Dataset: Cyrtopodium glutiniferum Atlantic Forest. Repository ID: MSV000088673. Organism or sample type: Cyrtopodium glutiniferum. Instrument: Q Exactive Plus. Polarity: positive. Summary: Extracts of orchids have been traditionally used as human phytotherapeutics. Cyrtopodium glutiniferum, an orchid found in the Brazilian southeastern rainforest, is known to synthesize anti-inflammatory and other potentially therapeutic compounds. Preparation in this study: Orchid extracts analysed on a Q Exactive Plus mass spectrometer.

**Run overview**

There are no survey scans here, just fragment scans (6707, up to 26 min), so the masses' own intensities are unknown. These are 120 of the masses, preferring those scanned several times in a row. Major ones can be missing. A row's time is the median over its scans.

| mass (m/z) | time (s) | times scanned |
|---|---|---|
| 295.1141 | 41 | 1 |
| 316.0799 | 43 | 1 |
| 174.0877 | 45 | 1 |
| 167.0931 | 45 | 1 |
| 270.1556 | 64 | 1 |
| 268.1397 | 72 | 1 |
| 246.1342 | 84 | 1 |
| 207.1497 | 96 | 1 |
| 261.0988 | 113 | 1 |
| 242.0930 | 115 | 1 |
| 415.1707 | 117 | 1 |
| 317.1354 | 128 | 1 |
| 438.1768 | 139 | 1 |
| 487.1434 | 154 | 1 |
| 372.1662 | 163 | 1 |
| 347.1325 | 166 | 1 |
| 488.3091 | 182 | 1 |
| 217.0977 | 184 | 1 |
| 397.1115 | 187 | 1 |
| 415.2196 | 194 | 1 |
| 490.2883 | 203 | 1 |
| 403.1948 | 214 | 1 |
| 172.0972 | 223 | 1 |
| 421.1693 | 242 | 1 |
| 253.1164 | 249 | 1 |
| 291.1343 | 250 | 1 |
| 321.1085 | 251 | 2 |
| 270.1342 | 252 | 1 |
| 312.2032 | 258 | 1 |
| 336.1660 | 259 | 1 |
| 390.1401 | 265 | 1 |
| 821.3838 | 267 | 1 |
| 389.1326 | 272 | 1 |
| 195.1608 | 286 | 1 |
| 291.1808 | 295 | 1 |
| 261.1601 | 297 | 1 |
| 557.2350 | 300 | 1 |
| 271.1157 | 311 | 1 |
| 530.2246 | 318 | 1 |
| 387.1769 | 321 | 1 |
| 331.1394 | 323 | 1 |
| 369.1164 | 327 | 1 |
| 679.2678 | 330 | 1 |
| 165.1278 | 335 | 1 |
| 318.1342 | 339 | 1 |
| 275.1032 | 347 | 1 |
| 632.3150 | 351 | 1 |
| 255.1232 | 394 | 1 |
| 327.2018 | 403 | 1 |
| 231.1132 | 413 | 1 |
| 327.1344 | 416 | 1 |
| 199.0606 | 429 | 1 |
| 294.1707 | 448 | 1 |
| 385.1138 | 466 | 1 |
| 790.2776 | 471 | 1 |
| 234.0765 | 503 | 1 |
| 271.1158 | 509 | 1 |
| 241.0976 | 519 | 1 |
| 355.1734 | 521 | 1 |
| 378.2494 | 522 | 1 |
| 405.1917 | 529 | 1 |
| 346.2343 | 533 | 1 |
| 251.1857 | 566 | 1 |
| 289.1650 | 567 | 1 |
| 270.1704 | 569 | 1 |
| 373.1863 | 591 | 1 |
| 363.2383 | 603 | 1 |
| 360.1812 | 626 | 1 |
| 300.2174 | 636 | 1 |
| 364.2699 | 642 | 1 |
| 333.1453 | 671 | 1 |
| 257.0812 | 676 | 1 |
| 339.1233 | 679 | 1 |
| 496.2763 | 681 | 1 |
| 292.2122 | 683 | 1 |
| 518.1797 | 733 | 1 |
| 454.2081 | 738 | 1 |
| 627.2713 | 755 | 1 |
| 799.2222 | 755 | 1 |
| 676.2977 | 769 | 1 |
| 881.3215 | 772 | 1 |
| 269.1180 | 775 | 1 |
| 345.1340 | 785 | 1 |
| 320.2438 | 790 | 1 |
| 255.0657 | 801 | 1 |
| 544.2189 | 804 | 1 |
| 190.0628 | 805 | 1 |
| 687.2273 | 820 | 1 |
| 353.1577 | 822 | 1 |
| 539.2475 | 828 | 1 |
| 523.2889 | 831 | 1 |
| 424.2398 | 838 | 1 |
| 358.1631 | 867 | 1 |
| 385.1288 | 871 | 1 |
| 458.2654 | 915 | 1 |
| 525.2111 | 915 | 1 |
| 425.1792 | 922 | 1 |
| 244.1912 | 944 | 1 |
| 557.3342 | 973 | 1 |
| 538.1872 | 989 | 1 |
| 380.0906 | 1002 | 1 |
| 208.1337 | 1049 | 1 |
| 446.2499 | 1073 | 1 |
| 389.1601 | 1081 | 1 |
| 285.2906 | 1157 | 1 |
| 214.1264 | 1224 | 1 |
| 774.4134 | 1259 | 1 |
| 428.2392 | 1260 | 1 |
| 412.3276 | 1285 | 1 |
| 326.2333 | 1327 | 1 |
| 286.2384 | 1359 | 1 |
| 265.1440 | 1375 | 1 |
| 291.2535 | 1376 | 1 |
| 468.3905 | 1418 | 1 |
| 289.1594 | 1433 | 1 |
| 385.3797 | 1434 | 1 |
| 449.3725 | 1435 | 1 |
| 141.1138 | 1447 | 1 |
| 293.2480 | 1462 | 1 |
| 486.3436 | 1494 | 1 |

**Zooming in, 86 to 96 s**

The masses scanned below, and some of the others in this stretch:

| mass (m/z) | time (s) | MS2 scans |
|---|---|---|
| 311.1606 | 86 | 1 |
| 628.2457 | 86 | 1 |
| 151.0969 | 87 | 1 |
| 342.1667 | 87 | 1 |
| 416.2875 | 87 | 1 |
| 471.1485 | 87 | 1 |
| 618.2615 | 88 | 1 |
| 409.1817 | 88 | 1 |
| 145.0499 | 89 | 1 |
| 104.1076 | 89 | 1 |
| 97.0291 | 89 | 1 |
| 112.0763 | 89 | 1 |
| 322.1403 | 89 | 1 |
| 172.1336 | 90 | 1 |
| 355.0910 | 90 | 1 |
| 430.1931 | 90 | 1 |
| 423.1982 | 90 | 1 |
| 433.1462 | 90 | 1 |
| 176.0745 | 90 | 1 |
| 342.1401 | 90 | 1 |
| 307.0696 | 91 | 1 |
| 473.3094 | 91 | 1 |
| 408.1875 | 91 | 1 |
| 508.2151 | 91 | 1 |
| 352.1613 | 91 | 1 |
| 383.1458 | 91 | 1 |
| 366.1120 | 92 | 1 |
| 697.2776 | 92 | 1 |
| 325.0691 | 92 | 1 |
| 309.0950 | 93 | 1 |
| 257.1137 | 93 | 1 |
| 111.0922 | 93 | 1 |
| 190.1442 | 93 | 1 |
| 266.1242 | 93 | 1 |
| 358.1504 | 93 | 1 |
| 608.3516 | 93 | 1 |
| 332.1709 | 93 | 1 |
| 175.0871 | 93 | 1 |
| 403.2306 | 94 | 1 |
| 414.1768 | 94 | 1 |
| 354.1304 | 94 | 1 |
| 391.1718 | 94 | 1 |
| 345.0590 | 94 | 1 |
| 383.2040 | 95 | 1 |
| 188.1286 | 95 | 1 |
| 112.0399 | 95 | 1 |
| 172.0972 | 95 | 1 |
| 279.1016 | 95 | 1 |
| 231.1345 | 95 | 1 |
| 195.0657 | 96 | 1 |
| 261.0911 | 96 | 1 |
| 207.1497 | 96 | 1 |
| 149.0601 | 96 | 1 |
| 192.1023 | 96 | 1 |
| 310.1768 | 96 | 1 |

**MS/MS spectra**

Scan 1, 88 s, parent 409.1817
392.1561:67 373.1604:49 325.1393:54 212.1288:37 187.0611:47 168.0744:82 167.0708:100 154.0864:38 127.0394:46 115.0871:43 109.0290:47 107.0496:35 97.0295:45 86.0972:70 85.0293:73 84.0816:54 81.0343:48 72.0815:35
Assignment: Ion formula probably C16H29N2O10+. This scan alone may not settle the call.
Assigned peaks:
  72.0815 = C4H10N+
  81.0343 = C5H5O+
  84.0816 = C5H10N+
  85.0293 = C4H5O2+
  86.0972 = C5H12N+
  97.0295 = C5H5O2+
  107.0496 = C7H7O+
  109.0290 = C6H5O2+
  115.0871 = C5H11N2O+
  127.0394 = C6H7O3+
  154.0864 = C8H12NO2+
  167.0708 = C9H11O3+
  187.0611 = C8H11O5+
  212.1288 = C11H18NO3+

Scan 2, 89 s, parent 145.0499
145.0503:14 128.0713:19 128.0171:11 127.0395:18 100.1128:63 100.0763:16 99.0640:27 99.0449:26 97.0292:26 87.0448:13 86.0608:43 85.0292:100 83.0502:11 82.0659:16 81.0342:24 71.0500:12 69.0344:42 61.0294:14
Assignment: Ion formula C6H9O4+; adduct and structure open.
Assigned peaks:
  61.0294 = C2H5O2+ loss of C4H4O2
  69.0344 = C4H5O+ loss of C2H4O3
  71.0500 = C4H7O+ loss of C2H2O3
  81.0342 = C5H5O+ loss of CH2O2 + H2O
  83.0502 = C5H7O+ loss of CH2O3
  85.0292 = C4H5O2+ loss of C2H4O2
  87.0448 = C4H7O2+ loss of C2H2O2
  97.0292 = C5H5O2+ loss of CH4O2
  99.0449 = C5H7O2+ loss of CH2O2
  127.0395 = C6H7O3+ loss of H2O
  145.0503 = C6H9O4+ (precursor)

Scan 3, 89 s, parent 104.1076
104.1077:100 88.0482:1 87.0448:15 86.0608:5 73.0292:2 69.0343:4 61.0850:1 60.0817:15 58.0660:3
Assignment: Best structure, with high confidence: Choline, C[N+](C)(C)CCO (C5H14NO, [M]+).

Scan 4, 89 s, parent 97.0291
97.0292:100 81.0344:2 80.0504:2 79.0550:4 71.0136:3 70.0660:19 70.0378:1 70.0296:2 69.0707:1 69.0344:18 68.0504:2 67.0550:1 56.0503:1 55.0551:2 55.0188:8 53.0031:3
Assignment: Mass differences fit CO to 69.0344, C2H2O to 55.0188. Small ions: 81.0344 C5H5O+, 71.0136 C3H3O2+. No confident formula. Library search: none.

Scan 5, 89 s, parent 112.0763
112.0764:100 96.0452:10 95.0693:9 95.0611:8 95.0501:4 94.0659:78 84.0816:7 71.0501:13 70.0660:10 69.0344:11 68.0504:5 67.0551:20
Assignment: C6H10NO+; most likely C6H9NO as [M+H]+. No structure assigned.
Assigned peaks:
  67.0551 = C5H7+ loss of CH3NO
  68.0504 = C4H6N+ loss of C2H4O
  69.0344 = C4H5O+ loss of C2H5N
  70.0660 = C4H8N+ loss of C2H2O
  71.0501 = C4H7O+ loss of C2H3N
  84.0816 = C5H10N+ loss of CO
  94.0659 = C6H8N+ loss of H2O
  95.0501 = C6H7O+ loss of NH3
  96.0452 = C5H6NO+ loss of CH4
  112.0764 = C6H10NO+ (precursor)
Ranked candidates for C6H9NO [M+H]+:
  5-imino-4-methylpent-3-en-2-one, CC(=O)C=C(C)C=N (8%)
  5-iminohex-3-en-2-one, CC(=N)C=CC(C)=O (8%)
  none of these (84%)

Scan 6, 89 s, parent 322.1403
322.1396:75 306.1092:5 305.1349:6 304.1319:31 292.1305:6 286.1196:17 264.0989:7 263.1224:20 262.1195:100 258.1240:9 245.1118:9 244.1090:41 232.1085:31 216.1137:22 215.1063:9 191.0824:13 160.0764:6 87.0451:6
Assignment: Mass differences fit H2O to 304.1319, 2 H2O to 286.1196, C2H4O2 to 262.1195. Tentative formulas, best first: C15H20N3O5+, score 0.85. Top candidate: [M+H]+ of C15H19N3O5. Under C15H20N3O5+: assigned ions: 306.1092 C14H16N3O5+, 304.1319 C15H18N3O4+, 292.1305 C14H18N3O4+, 286.1196 C15H16N3O3+, 264.0989 C12H14N3O4+, 262.1195 C13H16N3O3+, 244.1090 C13H14N3O2+, 232.1085 C12H14N3O2+, 216.1137 C12H14N3O+, 191.0824 C10H11N2O2+, 160.0764 C10H10NO+, 87.0451 C4H7O2+. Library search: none.

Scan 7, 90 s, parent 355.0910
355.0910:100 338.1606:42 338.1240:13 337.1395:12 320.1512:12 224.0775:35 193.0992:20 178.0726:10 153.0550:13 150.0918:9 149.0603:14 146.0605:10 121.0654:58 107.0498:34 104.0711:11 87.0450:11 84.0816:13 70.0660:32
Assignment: Small ions: 153.0550 C8H9O3+, 150.0918 C9H12NO+, 146.0605 C9H8NO+, 121.0654 C8H9O+, 107.0498 C7H7O+, 104.0711 C4H10NO2+, 87.0450 C4H7O2+, 84.0816 C5H10N+, 70.0660 C4H8N+. Commonly read as 84.0816 (lysine or pipecolate immonium), 70.0660 (proline immonium), though other structures fit. No confident formula. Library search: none.

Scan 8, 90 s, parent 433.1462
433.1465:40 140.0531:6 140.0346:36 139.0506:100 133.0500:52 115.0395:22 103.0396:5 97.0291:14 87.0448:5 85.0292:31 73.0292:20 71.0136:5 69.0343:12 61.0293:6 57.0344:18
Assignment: Ion formula probably C17H25N2O11+.
Assigned peaks:
  57.0344 = C3H5O+
  61.0293 = C2H5O2+
  69.0343 = C4H5O+
  71.0136 = C3H3O2+
  73.0292 = C3H5O2+
  85.0292 = C4H5O2+
  87.0448 = C4H7O2+
  97.0291 = C5H5O2+
  103.0396 = C4H7O3+
  115.0395 = C5H7O3+
  133.0500 = C5H9O4+
  139.0506 = C6H7N2O2+
  140.0346 = C6H6NO3+
  433.1465 = C17H25N2O11+ (precursor)

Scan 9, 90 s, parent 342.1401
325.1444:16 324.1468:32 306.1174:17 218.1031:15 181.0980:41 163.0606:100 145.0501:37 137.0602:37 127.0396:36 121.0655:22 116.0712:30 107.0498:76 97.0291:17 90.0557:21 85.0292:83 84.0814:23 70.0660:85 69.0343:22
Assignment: Ion formula probably C12H24NO10+.
Assigned peaks:
  69.0343 = C4H5O+
  70.0660 = C4H8N+
  84.0814 = C5H10N+
  85.0292 = C4H5O2+
  90.0557 = C3H8NO2+
  97.0291 = C5H5O2+
  107.0498 = C7H7O+
  116.0712 = C5H10NO2+
  121.0655 = C8H9O+
  127.0396 = C6H7O3+
  137.0602 = C8H9O2+
  145.0501 = C6H9O4+
  163.0606 = C6H11O5+
  218.1031 = C9H16NO5+

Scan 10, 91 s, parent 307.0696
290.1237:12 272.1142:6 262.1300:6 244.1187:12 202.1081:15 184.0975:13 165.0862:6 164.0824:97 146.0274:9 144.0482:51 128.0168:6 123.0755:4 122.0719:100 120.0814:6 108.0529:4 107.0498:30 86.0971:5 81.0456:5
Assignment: Small ions: 164.0824 C8H10N3O+, 122.0719 C6H8N3+, 120.0814 C8H10N+, 107.0498 C7H7O+, 86.0971 C5H12N+. No confident formula. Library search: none.

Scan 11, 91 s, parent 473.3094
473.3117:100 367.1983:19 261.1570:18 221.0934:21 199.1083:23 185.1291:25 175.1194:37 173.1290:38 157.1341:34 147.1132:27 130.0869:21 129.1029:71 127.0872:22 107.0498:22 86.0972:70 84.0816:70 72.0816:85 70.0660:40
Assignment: Ion formula probably C21H41N6O6+. This spectrum alone may not be enough to confirm it.
Assigned peaks:
  70.0660 = C4H8N+
  72.0816 = C4H10N+
  84.0816 = C5H10N+
  86.0972 = C5H12N+
  107.0498 = C7H7O+
  127.0872 = C6H11N2O+
  129.1029 = C6H13N2O+
  130.0869 = C6H12NO2+
  147.1132 = C6H15N2O2+
  157.1341 = C8H17N2O+
  173.1290 = C8H17N2O2+
  175.1194 = C6H15N4O2+
  185.1291 = C9H17N2O2+
  199.1083 = C9H15N2O3+
  221.0934 = C11H13N2O3+
  261.1570 = C10H21N4O4+
  473.3117 = C21H41N6O6+ (precursor)

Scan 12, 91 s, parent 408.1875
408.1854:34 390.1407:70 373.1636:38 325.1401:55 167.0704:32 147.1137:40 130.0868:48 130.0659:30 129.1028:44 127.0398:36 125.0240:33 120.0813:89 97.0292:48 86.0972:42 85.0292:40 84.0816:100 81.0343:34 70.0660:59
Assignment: Ion formula C17H30NO10+; adduct and structure open. This scan alone may not settle the call.
Assigned peaks:
  81.0343 = C5H5O+
  85.0292 = C4H5O2+
  97.0292 = C5H5O2+
  125.0240 = C6H5O3+
  127.0398 = C6H7O3+
  167.0704 = C9H11O3+
  408.1854 = C17H30NO10+ (precursor)

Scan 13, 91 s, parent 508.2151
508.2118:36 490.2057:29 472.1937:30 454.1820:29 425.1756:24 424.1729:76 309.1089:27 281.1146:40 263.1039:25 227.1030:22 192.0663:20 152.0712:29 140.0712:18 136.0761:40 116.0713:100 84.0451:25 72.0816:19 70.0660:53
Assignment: C20H34N3O12+; most likely C20H33N3O12 as [M+H]+. No structure assigned.
Assigned peaks:
  70.0660 = C4H8N+
  72.0816 = C4H10N+
  84.0451 = C4H6NO+
  116.0713 = C5H10NO2+
  136.0761 = C8H10NO+
  140.0712 = C7H10NO2+
  152.0712 = C8H10NO2+
  192.0663 = C10H10NO3+
  227.1030 = C10H15N2O4+
  263.1039 = C13H15N2O4+
  281.1146 = C13H17N2O5+
  424.1729 = C19H26N3O8+
  454.1820 = C17H30N2O12+•
  490.2057 = C20H32N3O11+ loss of H2O
  508.2118 = C20H34N3O12+ (precursor)
Ranked candidates for C20H33N3O12 [M+H]+:
  CC(O)C(NCC(=O)C(O)C(O)C(O)CO)C(=O)NC(CCC(=O)O)C(=O)N1CCCC1C(=O)O (in silico) (5%)
  CC(O)C(NC(=O)C(CCC(=O)O)NCC(=O)C(O)C(O)C(O)CO)C(=O)N1CCCC1C(=O)O (in silico) (5%)
  none of these (90%)

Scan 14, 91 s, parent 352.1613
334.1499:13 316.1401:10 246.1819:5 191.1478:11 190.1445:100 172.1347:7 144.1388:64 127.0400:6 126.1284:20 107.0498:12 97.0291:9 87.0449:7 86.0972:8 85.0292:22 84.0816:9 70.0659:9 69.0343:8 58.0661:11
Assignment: Ion formula probably C14H26NO9+.
Assigned peaks:
  58.0661 = C3H8N+
  69.0343 = C4H5O+
  70.0659 = C4H8N+
  84.0816 = C5H10N+
  85.0292 = C4H5O2+
  86.0972 = C5H12N+
  87.0449 = C4H7O2+
  97.0291 = C5H5O2+
  107.0498 = C7H7O+
  126.1284 = C8H16N+
  127.0400 = C6H7O3+
  144.1388 = C8H18NO+
  172.1347 = C9H18NO2+
  190.1445 = C9H20NO3+
  316.1401 = C14H22NO7+ loss of 2 H2O

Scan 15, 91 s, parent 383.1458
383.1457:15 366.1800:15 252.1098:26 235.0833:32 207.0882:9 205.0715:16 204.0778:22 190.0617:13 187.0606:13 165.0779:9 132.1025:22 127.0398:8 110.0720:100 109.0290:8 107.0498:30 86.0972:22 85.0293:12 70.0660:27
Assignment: Small ions: 132.1025 C6H14NO2+, 127.0398 C6H7O3+, 110.0720 C5H8N3+, 109.0290 C6H5O2+, 107.0498 C7H7O+, 86.0972 C5H12N+, 85.0293 C4H5O2+. Commonly read as 110.0720 (histidine immonium), 86.0972 (leucine or isoleucine immonium), though other structures fit. No confident formula. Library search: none.

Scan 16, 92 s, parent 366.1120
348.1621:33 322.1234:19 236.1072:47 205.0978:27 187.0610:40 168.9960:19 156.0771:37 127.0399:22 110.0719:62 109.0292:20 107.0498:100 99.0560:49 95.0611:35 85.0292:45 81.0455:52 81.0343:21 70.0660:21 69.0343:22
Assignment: Mass differences fit CO2 to 322.1234. Small ions: 127.0399 C6H7O3+, 110.0719 C5H8N3+, 109.0292 C6H5O2+, 107.0498 C7H7O+, 99.0560 C4H7N2O+, 95.0611 C5H7N2+, 85.0292 C4H5O2+, 81.0455 C4H5N2+, 81.0343 C5H5O+, 69.0343 C4H5O+. Commonly read as 110.0719 (histidine immonium), though other structures fit. Tentative formulas, best first: C16H20N3O5S+, score 0.15. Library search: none.

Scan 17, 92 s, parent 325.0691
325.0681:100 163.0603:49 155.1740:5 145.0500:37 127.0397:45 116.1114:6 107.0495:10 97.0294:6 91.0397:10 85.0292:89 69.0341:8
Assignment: Small ions: 127.0397 C6H7O3+, 107.0495 C7H7O+, 91.0397 C3H7O3+, 85.0292 C4H5O2+, 69.0341 C4H5O+. No confident formula. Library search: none.

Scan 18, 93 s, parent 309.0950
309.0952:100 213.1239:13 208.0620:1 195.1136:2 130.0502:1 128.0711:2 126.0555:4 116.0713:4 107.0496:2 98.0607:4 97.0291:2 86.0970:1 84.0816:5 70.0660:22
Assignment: Small ions: 128.0711 C6H10NO2+, 126.0555 C6H8NO2+, 116.0713 C5H10NO2+, 107.0496 C7H7O+, 98.0607 C5H8NO+, 97.0291 C5H5O2+, 84.0816 C5H10N+, 70.0660 C4H8N+. Commonly read as 84.0816 (lysine or pipecolate immonium), 70.0660 (proline immonium), though other structures fit. No confident formula. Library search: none.

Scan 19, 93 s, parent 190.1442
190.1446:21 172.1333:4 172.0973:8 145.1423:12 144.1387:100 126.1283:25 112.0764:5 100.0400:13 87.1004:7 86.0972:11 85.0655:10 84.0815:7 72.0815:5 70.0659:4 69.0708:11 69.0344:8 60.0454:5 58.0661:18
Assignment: Ion formula C9H20NO3+; adduct and structure open. Class: Carboxylic acids and derivatives.
Assigned peaks:
  58.0661 = C3H8N+
  60.0454 = C2H6NO+
  69.0344 = C4H5O+
  69.0708 = C5H9+
  70.0659 = C4H8N+
  72.0815 = C4H10N+
  84.0815 = C5H10N+
  85.0655 = C5H9O+
  86.0972 = C5H12N+
  100.0400 = C4H6NO2+
  112.0764 = C6H10NO+
  126.1283 = C8H16N+ loss of CH2O2 + H2O
  144.1387 = C8H18NO+ loss of CH2O2
  172.1333 = C9H18NO2+ loss of H2O
  190.1446 = C9H20NO3+ (precursor)

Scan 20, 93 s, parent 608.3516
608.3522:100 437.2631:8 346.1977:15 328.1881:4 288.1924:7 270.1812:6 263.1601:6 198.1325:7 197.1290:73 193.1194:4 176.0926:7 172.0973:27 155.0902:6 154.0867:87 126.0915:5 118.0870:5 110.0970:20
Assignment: Small ions: 172.0973 C8H14NO3+, 154.0867 C8H12NO2+, 118.0870 C5H12NO2+, 110.0970 C7H12N+. No confident formula. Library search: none.

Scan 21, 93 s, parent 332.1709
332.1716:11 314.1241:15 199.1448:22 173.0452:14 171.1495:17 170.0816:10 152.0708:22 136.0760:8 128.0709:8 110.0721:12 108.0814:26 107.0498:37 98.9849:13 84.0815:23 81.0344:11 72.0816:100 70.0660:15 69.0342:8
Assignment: Ion formula probably C15H26NO7+.
Assigned peaks:
  69.0342 = C4H5O+
  70.0660 = C4H8N+
  72.0816 = C4H10N+
  81.0344 = C5H5O+
  84.0815 = C5H10N+
  107.0498 = C7H7O+
  108.0814 = C7H10N+
  128.0709 = C6H10NO2+
  136.0760 = C8H10NO+
  152.0708 = C8H10NO2+
  170.0816 = C8H12NO3+
  173.0452 = C7H9O5+
  332.1716 = C15H26NO7+ (precursor)

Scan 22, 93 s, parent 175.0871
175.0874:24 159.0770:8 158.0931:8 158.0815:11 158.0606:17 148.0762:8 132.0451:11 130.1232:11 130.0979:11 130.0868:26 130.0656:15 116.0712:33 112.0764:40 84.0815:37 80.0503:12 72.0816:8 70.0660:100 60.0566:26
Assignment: Ion formula probably C10H11N2O+. This scan alone may not settle the call.

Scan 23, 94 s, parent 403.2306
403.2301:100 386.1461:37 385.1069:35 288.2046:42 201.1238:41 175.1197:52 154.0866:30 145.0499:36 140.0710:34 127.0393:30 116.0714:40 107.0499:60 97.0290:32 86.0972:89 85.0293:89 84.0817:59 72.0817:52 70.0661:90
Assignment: Small ions: 140.0710 C7H10NO2+, 127.0393 C6H7O3+, 116.0714 C5H10NO2+, 107.0499 C7H7O+, 97.0290 C5H5O2+, 86.0972 C5H12N+, 85.0293 C4H5O2+, 84.0817 C5H10N+. Commonly read as 86.0972 (leucine or isoleucine immonium), 84.0817 (lysine or pipecolate immonium), though other structures fit. No confident formula. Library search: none.

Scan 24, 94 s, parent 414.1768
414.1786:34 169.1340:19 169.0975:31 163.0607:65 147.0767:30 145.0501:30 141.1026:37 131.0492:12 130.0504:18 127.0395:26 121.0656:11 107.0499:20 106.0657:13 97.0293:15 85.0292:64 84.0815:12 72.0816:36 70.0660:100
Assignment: Small ions: 169.1340 C9H17N2O+, 163.0607 C6H11O5+, 145.0501 C6H9O4+, 141.1026 C7H13N2O+, 130.0504 C5H8NO3+, 127.0395 C6H7O3+, 121.0656 C8H9O+, 107.0499 C7H7O+, 106.0657 C7H8N+, 97.0293 C5H5O2+, 85.0292 C4H5O2+, 84.0815 C5H10N+, 72.0816 C4H10N+. Commonly read as 163.0607 (hexose oxonium), though other structures fit. No confident formula. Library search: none.

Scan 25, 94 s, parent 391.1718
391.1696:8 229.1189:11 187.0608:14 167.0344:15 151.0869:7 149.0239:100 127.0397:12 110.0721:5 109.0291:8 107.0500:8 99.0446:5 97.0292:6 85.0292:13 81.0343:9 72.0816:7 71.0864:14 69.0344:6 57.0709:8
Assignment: Mass differences fit C6H10O5 to 229.1189. Tentative formulas, best first: C16H27N2O9+, score 0.86. Under C16H27N2O9+: fragments: 229.1189 C10H17N2O4+, 187.0608 C8H11O5+, 167.0344 C8H7O4+, 151.0869 C8H11N2O+, 149.0239 C8H5O3+, 127.0397 C6H7O3+, 109.0291 C6H5O2+, 107.0500 C7H7O+, 99.0446 C5H7O2+, 97.0292 C5H5O2+, 85.0292 C4H5O2+, 81.0343 C5H5O+, 72.0816 C4H10N+, 71.0864 C5H11+, 69.0344 C4H5O+, 57.0709 C4H9+. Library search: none.

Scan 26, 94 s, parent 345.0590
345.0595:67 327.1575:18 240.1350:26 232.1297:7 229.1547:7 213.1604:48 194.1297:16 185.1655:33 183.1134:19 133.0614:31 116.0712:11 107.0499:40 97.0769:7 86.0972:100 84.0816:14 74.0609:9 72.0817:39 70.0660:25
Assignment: Small ions: 116.0712 C5H10NO2+, 107.0499 C7H7O+, 97.0769 C5H9N2+, 86.0972 C5H12N+, 84.0816 C5H10N+, 74.0609 C3H8NO+, 70.0660 C4H8N+. Commonly read as 86.0972 (leucine or isoleucine immonium), 70.0660 (proline immonium), though other structures fit. No confident formula. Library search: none.

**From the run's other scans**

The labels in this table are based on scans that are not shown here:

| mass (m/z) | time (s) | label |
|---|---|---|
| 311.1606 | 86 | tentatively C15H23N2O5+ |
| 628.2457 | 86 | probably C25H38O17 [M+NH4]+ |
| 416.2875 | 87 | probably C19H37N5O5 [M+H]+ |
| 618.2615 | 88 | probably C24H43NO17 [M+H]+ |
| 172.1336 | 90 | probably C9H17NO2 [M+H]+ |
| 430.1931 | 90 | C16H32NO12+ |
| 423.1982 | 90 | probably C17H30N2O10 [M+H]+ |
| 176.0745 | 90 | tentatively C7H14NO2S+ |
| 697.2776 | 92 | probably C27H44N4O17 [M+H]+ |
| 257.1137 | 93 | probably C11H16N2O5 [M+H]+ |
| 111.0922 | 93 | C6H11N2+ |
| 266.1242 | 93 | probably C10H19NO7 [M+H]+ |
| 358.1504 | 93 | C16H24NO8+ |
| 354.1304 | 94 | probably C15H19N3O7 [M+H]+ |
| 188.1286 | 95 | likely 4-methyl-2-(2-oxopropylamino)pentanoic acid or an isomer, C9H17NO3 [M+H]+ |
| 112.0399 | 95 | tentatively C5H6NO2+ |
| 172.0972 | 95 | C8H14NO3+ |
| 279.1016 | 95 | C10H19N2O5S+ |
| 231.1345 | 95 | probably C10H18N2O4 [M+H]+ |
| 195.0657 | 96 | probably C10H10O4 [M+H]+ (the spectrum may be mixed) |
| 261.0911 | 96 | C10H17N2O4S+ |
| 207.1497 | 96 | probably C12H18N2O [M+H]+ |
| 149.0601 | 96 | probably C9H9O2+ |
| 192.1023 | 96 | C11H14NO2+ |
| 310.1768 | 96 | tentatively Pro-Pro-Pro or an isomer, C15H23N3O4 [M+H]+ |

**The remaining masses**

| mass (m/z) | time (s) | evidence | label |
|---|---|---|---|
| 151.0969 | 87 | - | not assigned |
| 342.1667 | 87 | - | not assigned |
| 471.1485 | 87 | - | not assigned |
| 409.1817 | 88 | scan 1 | tentatively C16H29N2O10+ |
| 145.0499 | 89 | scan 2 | C6H9O4+ |
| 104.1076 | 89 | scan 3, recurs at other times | likely Choline, C5H14NO [M]+ (perhaps background, or a peak's tail) |
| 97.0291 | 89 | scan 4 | not assigned |
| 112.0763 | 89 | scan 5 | probably C6H9NO [M+H]+ |
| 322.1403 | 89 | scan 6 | not assigned |
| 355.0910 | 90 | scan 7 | not assigned |
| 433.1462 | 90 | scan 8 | tentatively C17H25N2O11+ |
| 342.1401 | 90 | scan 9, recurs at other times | tentatively C12H24NO10+ (perhaps background, or a peak's tail) |
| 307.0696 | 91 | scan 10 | not assigned |
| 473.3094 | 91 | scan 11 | tentatively C21H41N6O6+ |
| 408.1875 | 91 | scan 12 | probably C17H30NO10+ |
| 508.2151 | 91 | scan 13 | probably C20H33N3O12 [M+H]+ |
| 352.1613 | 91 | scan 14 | tentatively C14H26NO9+ |
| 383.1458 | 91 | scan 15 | not assigned |
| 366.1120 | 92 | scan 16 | not assigned |
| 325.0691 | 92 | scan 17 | not assigned |
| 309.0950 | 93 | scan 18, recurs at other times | not assigned (perhaps background, or a peak's tail) |
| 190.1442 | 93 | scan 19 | C9H20NO3+ |
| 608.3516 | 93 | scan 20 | not assigned |
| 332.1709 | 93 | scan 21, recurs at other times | tentatively C15H26NO7+ (perhaps background, or a peak's tail) |
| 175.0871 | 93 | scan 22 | tentatively C10H11N2O+ |
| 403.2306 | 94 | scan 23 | not assigned |
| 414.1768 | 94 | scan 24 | not assigned |
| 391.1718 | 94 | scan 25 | not assigned |
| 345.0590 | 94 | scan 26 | not assigned |
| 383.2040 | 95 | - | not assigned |